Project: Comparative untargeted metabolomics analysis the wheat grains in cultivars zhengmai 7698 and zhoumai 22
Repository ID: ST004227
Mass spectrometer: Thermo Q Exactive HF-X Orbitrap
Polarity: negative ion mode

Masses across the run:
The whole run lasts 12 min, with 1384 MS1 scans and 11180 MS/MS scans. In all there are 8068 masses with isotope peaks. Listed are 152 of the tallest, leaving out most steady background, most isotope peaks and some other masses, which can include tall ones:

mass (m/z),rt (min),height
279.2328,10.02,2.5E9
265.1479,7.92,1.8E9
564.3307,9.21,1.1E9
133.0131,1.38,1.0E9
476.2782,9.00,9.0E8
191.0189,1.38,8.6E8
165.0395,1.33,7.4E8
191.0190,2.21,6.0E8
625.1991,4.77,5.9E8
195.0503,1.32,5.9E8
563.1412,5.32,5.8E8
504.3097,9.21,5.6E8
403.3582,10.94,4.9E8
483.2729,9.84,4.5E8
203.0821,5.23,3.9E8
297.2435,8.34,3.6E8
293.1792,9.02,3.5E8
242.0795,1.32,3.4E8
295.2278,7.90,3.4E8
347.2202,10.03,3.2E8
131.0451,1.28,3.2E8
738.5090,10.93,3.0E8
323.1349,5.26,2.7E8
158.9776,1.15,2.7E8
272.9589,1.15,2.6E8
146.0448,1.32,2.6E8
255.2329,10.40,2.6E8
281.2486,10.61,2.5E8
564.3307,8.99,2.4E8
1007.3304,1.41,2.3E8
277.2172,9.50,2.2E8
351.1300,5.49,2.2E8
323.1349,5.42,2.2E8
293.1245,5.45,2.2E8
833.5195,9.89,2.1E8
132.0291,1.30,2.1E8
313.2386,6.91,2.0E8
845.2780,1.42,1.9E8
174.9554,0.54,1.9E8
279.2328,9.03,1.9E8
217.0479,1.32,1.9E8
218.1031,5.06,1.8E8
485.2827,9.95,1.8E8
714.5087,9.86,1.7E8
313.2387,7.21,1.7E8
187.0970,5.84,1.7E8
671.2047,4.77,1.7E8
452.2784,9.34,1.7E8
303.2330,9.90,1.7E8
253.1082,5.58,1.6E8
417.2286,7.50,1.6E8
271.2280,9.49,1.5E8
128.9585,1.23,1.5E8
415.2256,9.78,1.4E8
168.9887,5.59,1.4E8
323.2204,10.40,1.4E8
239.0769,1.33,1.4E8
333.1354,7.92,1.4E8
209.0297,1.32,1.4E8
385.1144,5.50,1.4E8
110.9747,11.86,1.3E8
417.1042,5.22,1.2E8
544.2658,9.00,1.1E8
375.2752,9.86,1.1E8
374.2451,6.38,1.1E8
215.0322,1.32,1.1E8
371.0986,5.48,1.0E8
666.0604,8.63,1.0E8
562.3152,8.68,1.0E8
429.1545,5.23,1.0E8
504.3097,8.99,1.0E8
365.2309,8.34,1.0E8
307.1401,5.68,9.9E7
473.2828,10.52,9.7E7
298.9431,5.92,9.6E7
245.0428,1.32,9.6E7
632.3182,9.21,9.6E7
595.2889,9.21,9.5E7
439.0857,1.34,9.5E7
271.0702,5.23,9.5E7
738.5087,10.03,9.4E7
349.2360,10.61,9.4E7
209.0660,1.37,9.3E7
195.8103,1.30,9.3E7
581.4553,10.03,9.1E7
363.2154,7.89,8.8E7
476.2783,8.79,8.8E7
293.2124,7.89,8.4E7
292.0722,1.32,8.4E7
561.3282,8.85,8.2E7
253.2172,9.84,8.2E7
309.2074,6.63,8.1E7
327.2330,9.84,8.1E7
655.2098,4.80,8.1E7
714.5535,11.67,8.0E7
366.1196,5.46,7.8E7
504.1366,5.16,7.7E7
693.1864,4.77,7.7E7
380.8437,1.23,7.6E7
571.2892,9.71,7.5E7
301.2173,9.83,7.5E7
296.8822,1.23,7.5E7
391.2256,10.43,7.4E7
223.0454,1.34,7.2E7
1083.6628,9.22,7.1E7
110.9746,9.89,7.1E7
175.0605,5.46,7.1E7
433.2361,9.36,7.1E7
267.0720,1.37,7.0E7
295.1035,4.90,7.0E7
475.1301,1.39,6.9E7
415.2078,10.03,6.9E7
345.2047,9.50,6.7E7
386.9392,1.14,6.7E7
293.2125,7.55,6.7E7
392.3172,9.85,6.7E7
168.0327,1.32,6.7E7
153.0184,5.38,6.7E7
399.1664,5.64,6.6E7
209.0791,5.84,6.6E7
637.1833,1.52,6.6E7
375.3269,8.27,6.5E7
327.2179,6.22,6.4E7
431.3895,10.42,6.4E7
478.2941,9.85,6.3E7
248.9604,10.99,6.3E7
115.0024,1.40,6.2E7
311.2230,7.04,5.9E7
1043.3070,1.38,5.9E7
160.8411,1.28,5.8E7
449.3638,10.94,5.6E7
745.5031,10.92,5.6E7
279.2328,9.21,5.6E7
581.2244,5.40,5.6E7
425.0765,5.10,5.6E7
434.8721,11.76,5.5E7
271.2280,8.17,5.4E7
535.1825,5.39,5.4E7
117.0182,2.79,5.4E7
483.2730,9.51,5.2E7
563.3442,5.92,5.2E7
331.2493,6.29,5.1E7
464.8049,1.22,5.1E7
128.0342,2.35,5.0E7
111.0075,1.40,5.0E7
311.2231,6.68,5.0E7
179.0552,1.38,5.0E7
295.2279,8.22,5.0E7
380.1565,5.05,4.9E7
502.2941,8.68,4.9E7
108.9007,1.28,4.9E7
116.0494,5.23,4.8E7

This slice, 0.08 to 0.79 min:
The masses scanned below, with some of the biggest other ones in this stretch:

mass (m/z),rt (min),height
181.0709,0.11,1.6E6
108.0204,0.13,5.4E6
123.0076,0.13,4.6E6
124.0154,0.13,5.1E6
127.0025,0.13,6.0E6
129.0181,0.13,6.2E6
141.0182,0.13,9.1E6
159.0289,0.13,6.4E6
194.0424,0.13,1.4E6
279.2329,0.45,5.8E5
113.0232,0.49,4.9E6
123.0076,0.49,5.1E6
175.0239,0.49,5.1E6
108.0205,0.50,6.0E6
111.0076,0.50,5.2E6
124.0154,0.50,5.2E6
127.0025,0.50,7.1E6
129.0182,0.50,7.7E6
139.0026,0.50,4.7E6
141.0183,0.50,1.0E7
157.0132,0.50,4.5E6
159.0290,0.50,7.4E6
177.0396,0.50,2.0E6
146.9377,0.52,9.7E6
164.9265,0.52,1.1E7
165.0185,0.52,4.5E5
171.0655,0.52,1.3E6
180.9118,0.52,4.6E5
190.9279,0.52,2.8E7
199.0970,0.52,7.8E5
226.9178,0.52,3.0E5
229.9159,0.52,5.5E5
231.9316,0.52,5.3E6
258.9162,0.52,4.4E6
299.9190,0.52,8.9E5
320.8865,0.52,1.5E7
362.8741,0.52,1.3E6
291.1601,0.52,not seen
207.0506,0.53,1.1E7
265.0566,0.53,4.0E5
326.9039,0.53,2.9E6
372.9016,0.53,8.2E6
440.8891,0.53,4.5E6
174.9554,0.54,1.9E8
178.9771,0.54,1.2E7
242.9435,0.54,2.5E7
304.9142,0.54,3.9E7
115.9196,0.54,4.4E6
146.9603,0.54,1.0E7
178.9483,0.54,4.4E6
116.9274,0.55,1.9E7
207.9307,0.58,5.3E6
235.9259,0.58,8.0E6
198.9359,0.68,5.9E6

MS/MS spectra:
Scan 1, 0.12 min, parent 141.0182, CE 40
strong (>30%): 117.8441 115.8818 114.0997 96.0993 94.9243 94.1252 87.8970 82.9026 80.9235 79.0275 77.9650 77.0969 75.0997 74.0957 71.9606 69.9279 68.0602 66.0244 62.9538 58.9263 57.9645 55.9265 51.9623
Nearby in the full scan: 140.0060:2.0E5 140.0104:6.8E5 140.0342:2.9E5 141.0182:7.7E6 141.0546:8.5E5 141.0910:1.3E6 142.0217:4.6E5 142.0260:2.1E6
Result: Likely inorganic or metal-containing ion.

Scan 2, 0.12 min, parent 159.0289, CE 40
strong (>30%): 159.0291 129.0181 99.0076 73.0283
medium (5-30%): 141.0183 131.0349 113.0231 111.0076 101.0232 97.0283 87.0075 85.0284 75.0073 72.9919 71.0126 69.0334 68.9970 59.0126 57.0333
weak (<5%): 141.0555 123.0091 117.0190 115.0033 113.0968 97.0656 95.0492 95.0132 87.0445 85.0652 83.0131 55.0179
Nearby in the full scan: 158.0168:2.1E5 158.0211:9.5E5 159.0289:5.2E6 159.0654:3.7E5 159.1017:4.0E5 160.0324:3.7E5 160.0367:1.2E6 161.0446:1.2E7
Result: Neutral losses: CH2O to 129.0181, C2H4O2 to 99.0076, C2H2O3 to 85.0284, C3H2O3 to 73.0283. No confident formula. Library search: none.

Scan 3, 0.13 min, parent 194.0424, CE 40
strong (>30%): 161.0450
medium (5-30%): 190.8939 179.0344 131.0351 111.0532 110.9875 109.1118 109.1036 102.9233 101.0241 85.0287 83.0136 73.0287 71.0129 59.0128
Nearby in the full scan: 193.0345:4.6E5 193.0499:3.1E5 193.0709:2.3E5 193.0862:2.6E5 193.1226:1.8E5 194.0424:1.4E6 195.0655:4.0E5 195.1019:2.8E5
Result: No confident formula. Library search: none.

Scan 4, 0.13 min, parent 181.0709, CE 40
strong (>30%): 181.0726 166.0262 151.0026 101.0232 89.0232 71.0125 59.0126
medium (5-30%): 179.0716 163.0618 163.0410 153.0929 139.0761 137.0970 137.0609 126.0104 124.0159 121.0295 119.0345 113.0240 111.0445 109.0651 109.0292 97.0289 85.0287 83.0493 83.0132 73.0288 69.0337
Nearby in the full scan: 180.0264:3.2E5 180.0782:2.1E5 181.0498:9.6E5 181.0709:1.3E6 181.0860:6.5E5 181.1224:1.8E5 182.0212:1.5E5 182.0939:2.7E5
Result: No confident formula. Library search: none. The spectrum may be mixed.

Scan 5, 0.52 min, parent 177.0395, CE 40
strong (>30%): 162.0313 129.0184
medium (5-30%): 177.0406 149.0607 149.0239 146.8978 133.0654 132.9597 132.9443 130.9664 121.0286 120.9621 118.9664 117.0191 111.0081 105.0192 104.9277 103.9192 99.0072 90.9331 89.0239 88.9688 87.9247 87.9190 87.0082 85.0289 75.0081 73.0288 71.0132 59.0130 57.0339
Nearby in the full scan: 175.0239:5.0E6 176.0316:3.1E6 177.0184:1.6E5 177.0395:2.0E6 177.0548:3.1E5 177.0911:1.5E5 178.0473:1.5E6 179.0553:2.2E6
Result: No confident formula. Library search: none.

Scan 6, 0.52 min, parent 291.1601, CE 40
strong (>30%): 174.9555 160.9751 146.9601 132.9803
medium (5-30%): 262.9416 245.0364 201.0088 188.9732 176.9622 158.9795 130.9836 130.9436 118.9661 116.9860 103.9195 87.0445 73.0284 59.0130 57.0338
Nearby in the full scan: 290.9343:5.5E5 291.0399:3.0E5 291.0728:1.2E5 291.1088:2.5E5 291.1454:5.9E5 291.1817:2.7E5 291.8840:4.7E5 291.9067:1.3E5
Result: Best ion formula, uncertain: C17H23O4-. Some main peaks are unassigned, so the spectrum may be mixed.

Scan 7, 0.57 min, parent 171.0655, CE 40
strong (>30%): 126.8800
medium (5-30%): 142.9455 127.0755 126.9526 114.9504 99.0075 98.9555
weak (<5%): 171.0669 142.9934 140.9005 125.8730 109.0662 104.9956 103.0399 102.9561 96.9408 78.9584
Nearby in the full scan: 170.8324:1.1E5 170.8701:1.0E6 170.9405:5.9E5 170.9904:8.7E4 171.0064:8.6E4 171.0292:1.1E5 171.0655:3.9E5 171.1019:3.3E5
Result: No confident formula. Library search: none. The spectrum may be mixed.

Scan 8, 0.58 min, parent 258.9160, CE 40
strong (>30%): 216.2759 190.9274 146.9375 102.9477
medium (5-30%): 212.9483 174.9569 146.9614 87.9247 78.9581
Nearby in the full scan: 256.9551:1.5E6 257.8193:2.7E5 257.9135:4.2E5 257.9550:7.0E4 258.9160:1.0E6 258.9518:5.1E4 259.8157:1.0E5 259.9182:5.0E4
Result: Likely inorganic or metal-containing ion.

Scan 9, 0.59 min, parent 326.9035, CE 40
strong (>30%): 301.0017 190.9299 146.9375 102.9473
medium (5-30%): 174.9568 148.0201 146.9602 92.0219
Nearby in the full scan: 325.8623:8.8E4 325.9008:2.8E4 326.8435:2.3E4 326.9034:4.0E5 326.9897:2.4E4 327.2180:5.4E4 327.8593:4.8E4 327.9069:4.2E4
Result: Likely inorganic or metal-containing ion.

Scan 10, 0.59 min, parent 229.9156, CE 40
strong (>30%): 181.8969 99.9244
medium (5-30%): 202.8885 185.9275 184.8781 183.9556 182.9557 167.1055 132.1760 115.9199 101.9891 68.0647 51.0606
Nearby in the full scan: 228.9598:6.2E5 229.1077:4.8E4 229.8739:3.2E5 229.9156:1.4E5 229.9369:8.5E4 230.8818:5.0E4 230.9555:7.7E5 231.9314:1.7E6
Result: Likely inorganic or metal-containing ion. The spectrum may be mixed.

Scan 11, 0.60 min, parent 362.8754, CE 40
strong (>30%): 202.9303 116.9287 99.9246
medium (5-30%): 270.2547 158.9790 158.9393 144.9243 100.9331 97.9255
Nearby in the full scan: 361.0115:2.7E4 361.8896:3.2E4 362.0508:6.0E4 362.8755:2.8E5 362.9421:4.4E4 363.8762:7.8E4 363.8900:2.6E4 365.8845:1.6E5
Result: Likely inorganic or metal-containing ion.

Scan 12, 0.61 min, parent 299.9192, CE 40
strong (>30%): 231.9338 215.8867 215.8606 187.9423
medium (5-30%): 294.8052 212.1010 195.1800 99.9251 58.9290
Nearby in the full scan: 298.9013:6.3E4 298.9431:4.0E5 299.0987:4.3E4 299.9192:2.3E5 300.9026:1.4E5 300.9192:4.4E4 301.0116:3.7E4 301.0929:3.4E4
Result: Likely inorganic or metal-containing ion.

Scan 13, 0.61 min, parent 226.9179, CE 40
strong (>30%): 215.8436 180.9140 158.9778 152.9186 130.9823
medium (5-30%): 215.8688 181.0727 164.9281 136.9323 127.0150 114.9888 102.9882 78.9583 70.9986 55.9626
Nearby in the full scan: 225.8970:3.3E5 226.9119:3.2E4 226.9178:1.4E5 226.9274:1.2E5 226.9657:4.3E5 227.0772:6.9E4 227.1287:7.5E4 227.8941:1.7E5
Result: Likely inorganic or metal-containing ion. The spectrum may be mixed.

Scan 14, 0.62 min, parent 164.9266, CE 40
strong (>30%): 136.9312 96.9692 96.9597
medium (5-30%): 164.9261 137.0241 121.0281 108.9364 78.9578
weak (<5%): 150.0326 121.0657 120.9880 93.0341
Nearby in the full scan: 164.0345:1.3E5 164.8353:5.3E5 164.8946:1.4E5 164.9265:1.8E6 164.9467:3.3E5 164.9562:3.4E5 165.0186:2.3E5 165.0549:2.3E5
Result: Likely inorganic or metal-containing ion. The spectrum may be mixed.

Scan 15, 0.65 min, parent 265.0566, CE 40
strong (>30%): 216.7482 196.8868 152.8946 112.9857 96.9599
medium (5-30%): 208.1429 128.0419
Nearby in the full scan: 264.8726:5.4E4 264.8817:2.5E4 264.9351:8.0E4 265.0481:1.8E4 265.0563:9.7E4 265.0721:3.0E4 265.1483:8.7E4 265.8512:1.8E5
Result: Likely inorganic or metal-containing ion. The spectrum may be mixed.

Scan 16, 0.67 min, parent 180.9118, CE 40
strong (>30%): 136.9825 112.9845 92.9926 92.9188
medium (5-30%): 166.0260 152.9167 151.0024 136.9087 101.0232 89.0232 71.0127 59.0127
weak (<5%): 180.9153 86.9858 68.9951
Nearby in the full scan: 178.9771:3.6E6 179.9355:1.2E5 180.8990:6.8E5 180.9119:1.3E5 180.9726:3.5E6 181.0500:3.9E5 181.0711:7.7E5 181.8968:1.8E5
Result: No confident formula. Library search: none. The spectrum may be mixed.

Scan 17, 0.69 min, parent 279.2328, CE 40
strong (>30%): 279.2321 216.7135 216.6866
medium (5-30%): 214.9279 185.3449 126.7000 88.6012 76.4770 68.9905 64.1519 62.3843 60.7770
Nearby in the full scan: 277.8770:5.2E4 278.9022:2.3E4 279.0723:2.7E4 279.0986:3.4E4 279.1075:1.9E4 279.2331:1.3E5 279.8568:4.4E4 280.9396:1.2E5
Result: Best ion formula, uncertain: C18H31O2-. This scan alone may not settle the call. Some main peaks are unassigned, so the spectrum may be mixed. The spectrum may be mixed.

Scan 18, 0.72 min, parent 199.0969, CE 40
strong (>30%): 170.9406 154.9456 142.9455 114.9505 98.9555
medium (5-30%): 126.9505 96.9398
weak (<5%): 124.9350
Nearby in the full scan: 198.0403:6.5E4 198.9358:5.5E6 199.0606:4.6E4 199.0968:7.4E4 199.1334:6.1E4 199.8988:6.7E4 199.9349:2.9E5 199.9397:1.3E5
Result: Best ion formula, uncertain: C10H15O4-. Some main peaks are unassigned, so the spectrum may be mixed. The spectrum may be mixed.

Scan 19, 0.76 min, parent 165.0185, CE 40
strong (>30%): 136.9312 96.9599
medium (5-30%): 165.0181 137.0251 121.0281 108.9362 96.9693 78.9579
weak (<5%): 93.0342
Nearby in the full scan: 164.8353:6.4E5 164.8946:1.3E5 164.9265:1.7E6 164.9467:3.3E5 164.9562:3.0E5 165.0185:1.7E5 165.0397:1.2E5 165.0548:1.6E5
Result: Best ion formula, uncertain: C8H5O4-. Some main peaks are unassigned, so the spectrum may be mixed. The spectrum may be mixed.

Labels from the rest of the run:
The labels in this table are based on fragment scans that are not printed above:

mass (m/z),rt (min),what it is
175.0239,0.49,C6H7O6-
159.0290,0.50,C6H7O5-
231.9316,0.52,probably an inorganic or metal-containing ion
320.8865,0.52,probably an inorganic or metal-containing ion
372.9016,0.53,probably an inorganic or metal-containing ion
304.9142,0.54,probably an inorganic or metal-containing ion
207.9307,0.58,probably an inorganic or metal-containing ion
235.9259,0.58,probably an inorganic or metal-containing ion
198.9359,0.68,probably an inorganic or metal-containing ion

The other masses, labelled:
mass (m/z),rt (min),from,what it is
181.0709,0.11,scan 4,unassigned
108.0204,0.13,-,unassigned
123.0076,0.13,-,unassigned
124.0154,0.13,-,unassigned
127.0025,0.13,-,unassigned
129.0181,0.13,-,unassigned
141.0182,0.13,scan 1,probably an inorganic or metal-containing ion
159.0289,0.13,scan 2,unassigned
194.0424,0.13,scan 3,unassigned
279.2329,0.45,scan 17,tentatively C18H31O2- (the spectrum may be mixed)
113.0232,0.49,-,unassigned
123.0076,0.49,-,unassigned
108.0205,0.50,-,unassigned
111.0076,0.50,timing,probably [M-H-H2O]- of the molecule that gives 175.0239 (C5H6O4)
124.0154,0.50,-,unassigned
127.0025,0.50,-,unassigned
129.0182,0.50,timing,probably [M-H]- of the molecule that gives 175.0239 (C5H6O4)
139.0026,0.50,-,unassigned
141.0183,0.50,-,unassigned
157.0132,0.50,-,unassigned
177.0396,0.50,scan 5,unassigned
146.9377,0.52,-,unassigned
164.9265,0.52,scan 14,probably an inorganic or metal-containing ion
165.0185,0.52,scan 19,tentatively C8H5O4- (the spectrum may be mixed)
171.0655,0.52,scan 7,unassigned
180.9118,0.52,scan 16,unassigned
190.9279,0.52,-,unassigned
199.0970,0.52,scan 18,tentatively C10H15O4- (the spectrum may be mixed)
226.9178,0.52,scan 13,probably an inorganic or metal-containing ion
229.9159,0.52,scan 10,probably an inorganic or metal-containing ion
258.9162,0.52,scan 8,probably an inorganic or metal-containing ion
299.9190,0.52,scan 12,probably an inorganic or metal-containing ion
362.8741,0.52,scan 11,probably an inorganic or metal-containing ion
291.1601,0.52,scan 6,"tentatively C17H23O4- (the spectrum may be mixed) (not in the survey scan, so doubtful)"
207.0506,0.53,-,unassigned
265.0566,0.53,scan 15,probably an inorganic or metal-containing ion
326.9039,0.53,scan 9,probably an inorganic or metal-containing ion
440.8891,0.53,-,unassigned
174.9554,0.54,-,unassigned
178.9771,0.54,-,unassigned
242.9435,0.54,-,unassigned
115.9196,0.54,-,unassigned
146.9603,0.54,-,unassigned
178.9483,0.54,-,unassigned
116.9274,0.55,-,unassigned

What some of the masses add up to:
- At 0.49 min, 3 masses probably come from one molecule, C5H6O4: 175.0239 [M+HCOO]-, 129.0182 [M-H]- and 111.0076 [M-H-H2O]-.